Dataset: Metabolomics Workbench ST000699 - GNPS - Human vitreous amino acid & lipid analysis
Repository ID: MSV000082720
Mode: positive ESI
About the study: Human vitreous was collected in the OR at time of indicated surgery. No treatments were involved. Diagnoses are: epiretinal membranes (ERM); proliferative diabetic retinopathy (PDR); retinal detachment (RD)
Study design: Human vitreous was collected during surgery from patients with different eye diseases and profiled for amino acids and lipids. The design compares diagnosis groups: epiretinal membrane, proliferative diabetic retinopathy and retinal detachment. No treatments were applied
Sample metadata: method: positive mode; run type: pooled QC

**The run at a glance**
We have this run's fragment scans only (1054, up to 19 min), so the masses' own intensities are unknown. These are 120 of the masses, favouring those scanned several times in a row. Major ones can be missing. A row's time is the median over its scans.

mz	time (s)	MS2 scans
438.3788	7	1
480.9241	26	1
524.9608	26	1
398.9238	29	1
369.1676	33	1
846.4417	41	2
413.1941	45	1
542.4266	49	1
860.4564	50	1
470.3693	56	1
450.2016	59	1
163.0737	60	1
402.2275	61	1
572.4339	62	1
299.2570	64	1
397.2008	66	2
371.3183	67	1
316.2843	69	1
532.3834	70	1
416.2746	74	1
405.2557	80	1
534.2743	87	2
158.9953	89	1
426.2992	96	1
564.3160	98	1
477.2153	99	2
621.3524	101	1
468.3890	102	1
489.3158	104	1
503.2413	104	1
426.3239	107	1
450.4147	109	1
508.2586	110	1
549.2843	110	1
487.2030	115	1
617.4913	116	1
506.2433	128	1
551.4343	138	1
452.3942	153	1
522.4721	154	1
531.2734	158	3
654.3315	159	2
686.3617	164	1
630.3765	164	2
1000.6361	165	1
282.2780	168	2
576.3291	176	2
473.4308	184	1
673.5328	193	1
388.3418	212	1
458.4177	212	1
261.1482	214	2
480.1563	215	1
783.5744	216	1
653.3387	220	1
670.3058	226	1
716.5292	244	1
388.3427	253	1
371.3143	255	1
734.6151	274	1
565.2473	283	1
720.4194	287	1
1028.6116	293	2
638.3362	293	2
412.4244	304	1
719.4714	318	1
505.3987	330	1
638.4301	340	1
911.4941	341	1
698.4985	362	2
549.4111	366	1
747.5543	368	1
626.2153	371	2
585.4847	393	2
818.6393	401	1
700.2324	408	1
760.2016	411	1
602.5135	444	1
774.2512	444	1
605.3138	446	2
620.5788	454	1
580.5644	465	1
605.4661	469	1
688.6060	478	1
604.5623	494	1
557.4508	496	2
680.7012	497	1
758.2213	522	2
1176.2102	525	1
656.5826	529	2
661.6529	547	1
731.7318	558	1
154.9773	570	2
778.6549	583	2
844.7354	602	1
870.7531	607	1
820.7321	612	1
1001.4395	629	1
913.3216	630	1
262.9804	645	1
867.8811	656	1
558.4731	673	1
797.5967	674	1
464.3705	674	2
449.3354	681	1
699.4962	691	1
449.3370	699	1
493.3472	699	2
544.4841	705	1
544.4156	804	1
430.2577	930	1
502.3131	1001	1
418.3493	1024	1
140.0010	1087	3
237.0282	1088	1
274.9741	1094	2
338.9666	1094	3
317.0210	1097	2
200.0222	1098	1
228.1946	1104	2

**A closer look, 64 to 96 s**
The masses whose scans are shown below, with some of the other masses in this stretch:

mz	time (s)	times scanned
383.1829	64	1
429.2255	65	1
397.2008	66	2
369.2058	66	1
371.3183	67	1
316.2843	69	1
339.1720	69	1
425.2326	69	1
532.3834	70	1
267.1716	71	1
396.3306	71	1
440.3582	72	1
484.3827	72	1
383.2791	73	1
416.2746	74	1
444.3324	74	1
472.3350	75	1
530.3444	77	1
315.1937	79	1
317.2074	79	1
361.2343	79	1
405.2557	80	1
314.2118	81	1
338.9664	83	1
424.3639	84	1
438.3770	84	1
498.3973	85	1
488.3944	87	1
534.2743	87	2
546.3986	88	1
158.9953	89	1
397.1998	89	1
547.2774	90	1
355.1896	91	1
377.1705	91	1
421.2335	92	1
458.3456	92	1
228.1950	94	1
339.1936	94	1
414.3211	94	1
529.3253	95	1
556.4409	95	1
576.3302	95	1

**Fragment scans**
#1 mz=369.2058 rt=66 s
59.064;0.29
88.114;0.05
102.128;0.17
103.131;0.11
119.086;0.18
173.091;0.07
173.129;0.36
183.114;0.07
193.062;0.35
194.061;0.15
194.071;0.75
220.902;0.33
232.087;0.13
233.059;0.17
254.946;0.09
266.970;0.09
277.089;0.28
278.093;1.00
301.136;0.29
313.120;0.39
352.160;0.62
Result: Fragments with one fitting formula: 119.086 C9H11+, 102.128 C6H16N+.

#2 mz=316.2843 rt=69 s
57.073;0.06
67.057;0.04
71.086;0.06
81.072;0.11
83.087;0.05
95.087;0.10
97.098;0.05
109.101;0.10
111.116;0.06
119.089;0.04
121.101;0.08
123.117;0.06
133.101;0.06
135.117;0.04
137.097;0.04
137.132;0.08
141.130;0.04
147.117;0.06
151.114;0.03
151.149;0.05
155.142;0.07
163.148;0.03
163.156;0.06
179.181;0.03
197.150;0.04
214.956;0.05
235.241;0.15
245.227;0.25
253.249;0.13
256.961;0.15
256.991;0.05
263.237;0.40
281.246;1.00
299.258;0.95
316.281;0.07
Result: Assigned product ions: 299.258 C18H35O3+, 281.246 C18H33O2+, 263.237 C18H31O+, 245.227 C18H29+. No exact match. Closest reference: Nephromopsic acid, CCCCCCCCCCCCCC1OC(=O)C(C)C1C(=O)O ([M+NH4]+ 344.2795), shifted by -27.9949 (-CO). (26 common, 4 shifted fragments) So [M+NH4]+ of C18H34O3. The formula is firmer than the structure.

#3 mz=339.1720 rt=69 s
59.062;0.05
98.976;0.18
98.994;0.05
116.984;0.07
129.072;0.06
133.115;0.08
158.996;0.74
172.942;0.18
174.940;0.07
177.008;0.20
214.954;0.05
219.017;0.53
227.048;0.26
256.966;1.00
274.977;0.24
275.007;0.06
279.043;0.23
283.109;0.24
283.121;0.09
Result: Mass differences fit C4H8 to 283.109. Fragments with one fitting formula: 59.062 C2H7N2+.

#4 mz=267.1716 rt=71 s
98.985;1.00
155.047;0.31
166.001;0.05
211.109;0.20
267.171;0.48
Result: Assigned ions: 155.047 C4H12O4P+, 98.985 H4O4P+. C12H27O4P, seen as [M+H]+; assigned to Tributyl phosphate, CCCCOP(=O)(OCCCC)OCCCC. Likely class: Organic phosphoric acids and derivatives.
Chance of each structure for C12H27O4P [M+H]+:
- Tributyl phosphate, CCCCOP(=O)(OCCCC)OCCCC, p=0.92
- other, p=0.08

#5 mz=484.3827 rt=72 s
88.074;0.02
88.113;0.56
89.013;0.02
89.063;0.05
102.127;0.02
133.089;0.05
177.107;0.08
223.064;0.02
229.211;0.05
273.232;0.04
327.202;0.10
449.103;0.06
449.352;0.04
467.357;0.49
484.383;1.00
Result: Assigned ions: 467.357 C24H51O8+, 327.202 C14H31O8+. Ion formula C24H54NO8+; adduct and structure open. Likely class: Organooxygen compounds.

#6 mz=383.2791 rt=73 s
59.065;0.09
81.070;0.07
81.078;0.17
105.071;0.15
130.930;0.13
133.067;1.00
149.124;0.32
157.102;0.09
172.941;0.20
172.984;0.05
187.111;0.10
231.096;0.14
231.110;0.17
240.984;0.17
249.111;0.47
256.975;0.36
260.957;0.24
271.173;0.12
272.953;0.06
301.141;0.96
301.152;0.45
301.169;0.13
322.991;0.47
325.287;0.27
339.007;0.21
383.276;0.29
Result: Ion formula probably C22H39O5+. This ion alone may not settle the call.

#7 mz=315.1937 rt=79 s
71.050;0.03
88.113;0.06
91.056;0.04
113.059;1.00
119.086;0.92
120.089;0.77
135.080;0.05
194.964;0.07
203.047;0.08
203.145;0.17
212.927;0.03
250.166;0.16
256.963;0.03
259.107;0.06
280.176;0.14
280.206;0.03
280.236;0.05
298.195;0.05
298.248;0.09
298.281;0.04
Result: Fragments with one fitting formula: 119.086 C9H11+, 88.113 C5H14N+.

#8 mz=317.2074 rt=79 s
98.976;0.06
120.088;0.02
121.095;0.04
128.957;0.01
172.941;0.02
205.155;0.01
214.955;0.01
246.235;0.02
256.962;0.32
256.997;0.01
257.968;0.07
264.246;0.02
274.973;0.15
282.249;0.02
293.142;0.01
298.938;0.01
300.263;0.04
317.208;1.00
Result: Ion formula C18H30NaO3+; adduct and structure open. This ion alone may not settle the call.

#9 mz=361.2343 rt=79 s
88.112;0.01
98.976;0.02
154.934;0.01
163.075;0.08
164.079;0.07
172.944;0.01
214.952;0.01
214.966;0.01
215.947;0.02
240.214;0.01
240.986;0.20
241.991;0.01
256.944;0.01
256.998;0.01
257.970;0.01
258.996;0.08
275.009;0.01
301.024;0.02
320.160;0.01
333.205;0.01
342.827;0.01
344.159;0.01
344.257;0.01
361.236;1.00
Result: Ion formula C20H34NaO4+; adduct and structure open. This ion alone may not settle the call.

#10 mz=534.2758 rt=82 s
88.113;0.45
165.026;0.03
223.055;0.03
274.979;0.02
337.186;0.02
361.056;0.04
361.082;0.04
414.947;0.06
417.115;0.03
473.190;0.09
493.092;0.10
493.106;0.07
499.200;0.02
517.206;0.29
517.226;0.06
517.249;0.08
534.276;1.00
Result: Mass differences fit NH3 to 517.249. Fragments with one fitting formula: 88.113 C5H14N+.

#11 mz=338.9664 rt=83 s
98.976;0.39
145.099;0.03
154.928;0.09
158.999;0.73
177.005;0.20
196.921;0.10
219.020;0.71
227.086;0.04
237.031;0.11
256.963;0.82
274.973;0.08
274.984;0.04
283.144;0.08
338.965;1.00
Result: Reads as inorganic or metal-containing ion.

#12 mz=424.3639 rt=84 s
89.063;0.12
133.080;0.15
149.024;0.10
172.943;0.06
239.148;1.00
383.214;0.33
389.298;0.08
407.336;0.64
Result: Mass differences fit NH3 to 407.336. Likely Laureth-5, CCCCCCCCCCCCOCCOCCOCCOCCOCCO or a close isomer (C22H46O6, [M+NH4]+). Likely class: Organooxygen compounds.

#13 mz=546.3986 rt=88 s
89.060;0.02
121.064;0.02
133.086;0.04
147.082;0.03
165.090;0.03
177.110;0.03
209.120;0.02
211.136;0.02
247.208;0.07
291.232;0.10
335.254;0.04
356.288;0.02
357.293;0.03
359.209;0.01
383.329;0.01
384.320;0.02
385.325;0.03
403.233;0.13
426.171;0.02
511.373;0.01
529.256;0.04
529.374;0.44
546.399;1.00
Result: Peaks explained: 529.374 C29H53O8+, 403.233 C20H35O8+. Ion C29H56NO8+, likely [M+NH4]+ of C29H52O8; structure open. Likely class: Benzene and substituted derivatives.
Chance of each structure for C29H52O8 [M+NH4]+:
- CCCCCCC(C)(C)c1ccc(OCCOCCOCCOCCOCCOCCOCCO)cc1, p=0.31
- CCCCCCCCCc1ccc(OCCOCCOCCOCCOCCOCCOCCO)cc1, p=0.15
- CCC(C)CCC(CC)c1ccc(OCCOCCOCCOCCOCCOCCOCCO)cc1, p=0.05
- CC(C)CCCCCCc1ccc(OCCOCCOCCOCCOCCOCCOCCO)cc1, p=0.04
- other, p=0.45

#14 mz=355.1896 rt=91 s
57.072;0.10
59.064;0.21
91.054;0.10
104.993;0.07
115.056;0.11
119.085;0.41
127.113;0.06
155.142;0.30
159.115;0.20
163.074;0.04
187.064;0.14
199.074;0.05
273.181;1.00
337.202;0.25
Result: Fragments with one fitting formula: 127.113 C8H15O+, 91.054 C7H7+.

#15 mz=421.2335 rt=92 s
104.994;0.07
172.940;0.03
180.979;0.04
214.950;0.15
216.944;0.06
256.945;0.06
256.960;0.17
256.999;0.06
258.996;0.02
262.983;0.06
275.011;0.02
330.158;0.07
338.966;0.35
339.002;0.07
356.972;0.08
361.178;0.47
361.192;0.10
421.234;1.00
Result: Ion formula probably C18H39NaO7P+. This ion alone may not settle the call.

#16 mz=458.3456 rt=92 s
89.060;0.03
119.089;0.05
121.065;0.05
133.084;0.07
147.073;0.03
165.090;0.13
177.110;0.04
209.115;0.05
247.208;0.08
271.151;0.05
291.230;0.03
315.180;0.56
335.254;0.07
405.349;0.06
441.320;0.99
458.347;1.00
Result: Assigned product ions: 441.320 C25H45O6+, 315.180 C16H27O6+. Ion C25H48NO6+, likely [M+NH4]+ of C25H44O6; structure open. Likely class: Benzene and substituted derivatives.
Chance of each structure for C25H44O6 [M+NH4]+:
- CCCCCCC(C)(C)c1ccc(OCCOCCOCCOCCOCCO)cc1, p=0.50
- CCCCCCCCCc1ccc(OCCOCCOCCOCCOCCO)cc1, p=0.06
- CCC(C)CCC(CC)c1ccc(OCCOCCOCCOCCOCCO)cc1, p=0.04
- CCCCCC(C)(CC)c1ccc(OCCOCCOCCOCCOCCO)cc1, p=0.04
- other, p=0.36

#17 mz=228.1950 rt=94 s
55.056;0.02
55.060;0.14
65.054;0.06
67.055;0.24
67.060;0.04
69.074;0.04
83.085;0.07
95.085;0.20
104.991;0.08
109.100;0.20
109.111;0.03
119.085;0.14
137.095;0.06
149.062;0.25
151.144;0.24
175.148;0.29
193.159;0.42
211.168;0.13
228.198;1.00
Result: Fragment formulas: 193.159 C13H21O+, 175.148 C13H19+, 95.085 C7H11+, 67.055 C5H7+. Ion formula C13H26NO2+; adduct and structure open.

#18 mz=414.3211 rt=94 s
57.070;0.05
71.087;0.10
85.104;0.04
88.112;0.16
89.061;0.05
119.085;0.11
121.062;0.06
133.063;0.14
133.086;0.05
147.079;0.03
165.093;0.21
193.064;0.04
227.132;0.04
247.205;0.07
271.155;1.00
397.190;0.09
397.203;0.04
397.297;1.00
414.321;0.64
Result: Peaks explained: 397.297 C23H41O5+, 271.155 C14H23O5+, 119.085 C9H11+. Ion C23H44NO5+, likely [M+NH4]+ of C23H40O5; structure open.
Chance of each structure for C23H40O5 [M+NH4]+:
- CCCCCCC(C)(C)c1ccc(OCCOCCOCCOCCO)cc1, p=0.31
- nonoxynol 4, CCCCCCCCCc1ccc(OCCOCCOCCOCCO)cc1, p=0.18
- CC(C)CCCCCCc1ccc(OCCOCCOCCOCCO)cc1, p=0.05
- CCCCCC(C)(CC)c1ccc(OCCOCCOCCOCCO)cc1, p=0.03
- other, p=0.43

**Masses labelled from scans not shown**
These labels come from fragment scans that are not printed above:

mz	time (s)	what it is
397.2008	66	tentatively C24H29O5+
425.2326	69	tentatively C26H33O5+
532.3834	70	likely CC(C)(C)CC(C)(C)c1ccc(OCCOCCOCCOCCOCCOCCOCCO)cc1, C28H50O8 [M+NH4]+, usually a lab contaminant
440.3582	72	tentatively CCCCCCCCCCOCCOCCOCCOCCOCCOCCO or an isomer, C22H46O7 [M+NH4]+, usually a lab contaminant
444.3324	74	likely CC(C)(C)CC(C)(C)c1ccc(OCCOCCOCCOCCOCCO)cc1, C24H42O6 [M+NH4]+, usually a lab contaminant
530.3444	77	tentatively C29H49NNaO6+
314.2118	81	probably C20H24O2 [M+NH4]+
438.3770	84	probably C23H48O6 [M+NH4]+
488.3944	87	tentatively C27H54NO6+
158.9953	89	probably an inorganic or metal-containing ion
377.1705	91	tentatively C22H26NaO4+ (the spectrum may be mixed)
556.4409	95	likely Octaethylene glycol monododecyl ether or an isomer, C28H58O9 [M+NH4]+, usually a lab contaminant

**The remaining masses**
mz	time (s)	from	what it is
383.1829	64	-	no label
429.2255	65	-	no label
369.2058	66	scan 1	no label
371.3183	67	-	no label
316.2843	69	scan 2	probably C18H34O3 [M+NH4]+
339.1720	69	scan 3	no label
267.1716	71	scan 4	Tributyl phosphate, C12H27O4P [M+H]+, usually a lab contaminant
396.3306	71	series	probably an ethoxylated polymer, one of a series 44.026 Da apart in neutral mass
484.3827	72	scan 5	C24H54NO8+, in a PEG-type series, so probably a contaminant
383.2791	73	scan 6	tentatively C22H39O5+
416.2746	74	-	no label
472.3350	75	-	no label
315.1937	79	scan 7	no label
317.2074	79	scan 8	probably C18H30NaO3+
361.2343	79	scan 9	probably C20H34NaO4+
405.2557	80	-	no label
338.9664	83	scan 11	probably an inorganic or metal-containing ion
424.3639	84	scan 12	likely Laureth-5 or an isomer, C22H46O6 [M+NH4]+, usually a lab contaminant
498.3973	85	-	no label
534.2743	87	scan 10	no label
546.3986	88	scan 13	probably C29H52O8 [M+NH4]+, in a PEG-type series, so probably a contaminant
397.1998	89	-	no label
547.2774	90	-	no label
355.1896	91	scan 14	no label
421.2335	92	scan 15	tentatively C18H39NaO7P+
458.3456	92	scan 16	probably C25H44O6 [M+NH4]+, in a PEG-type series, so probably a contaminant
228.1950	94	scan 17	C13H26NO2+
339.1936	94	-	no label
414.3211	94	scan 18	probably C23H40O5 [M+NH4]+, in a PEG-type series, so probably a contaminant
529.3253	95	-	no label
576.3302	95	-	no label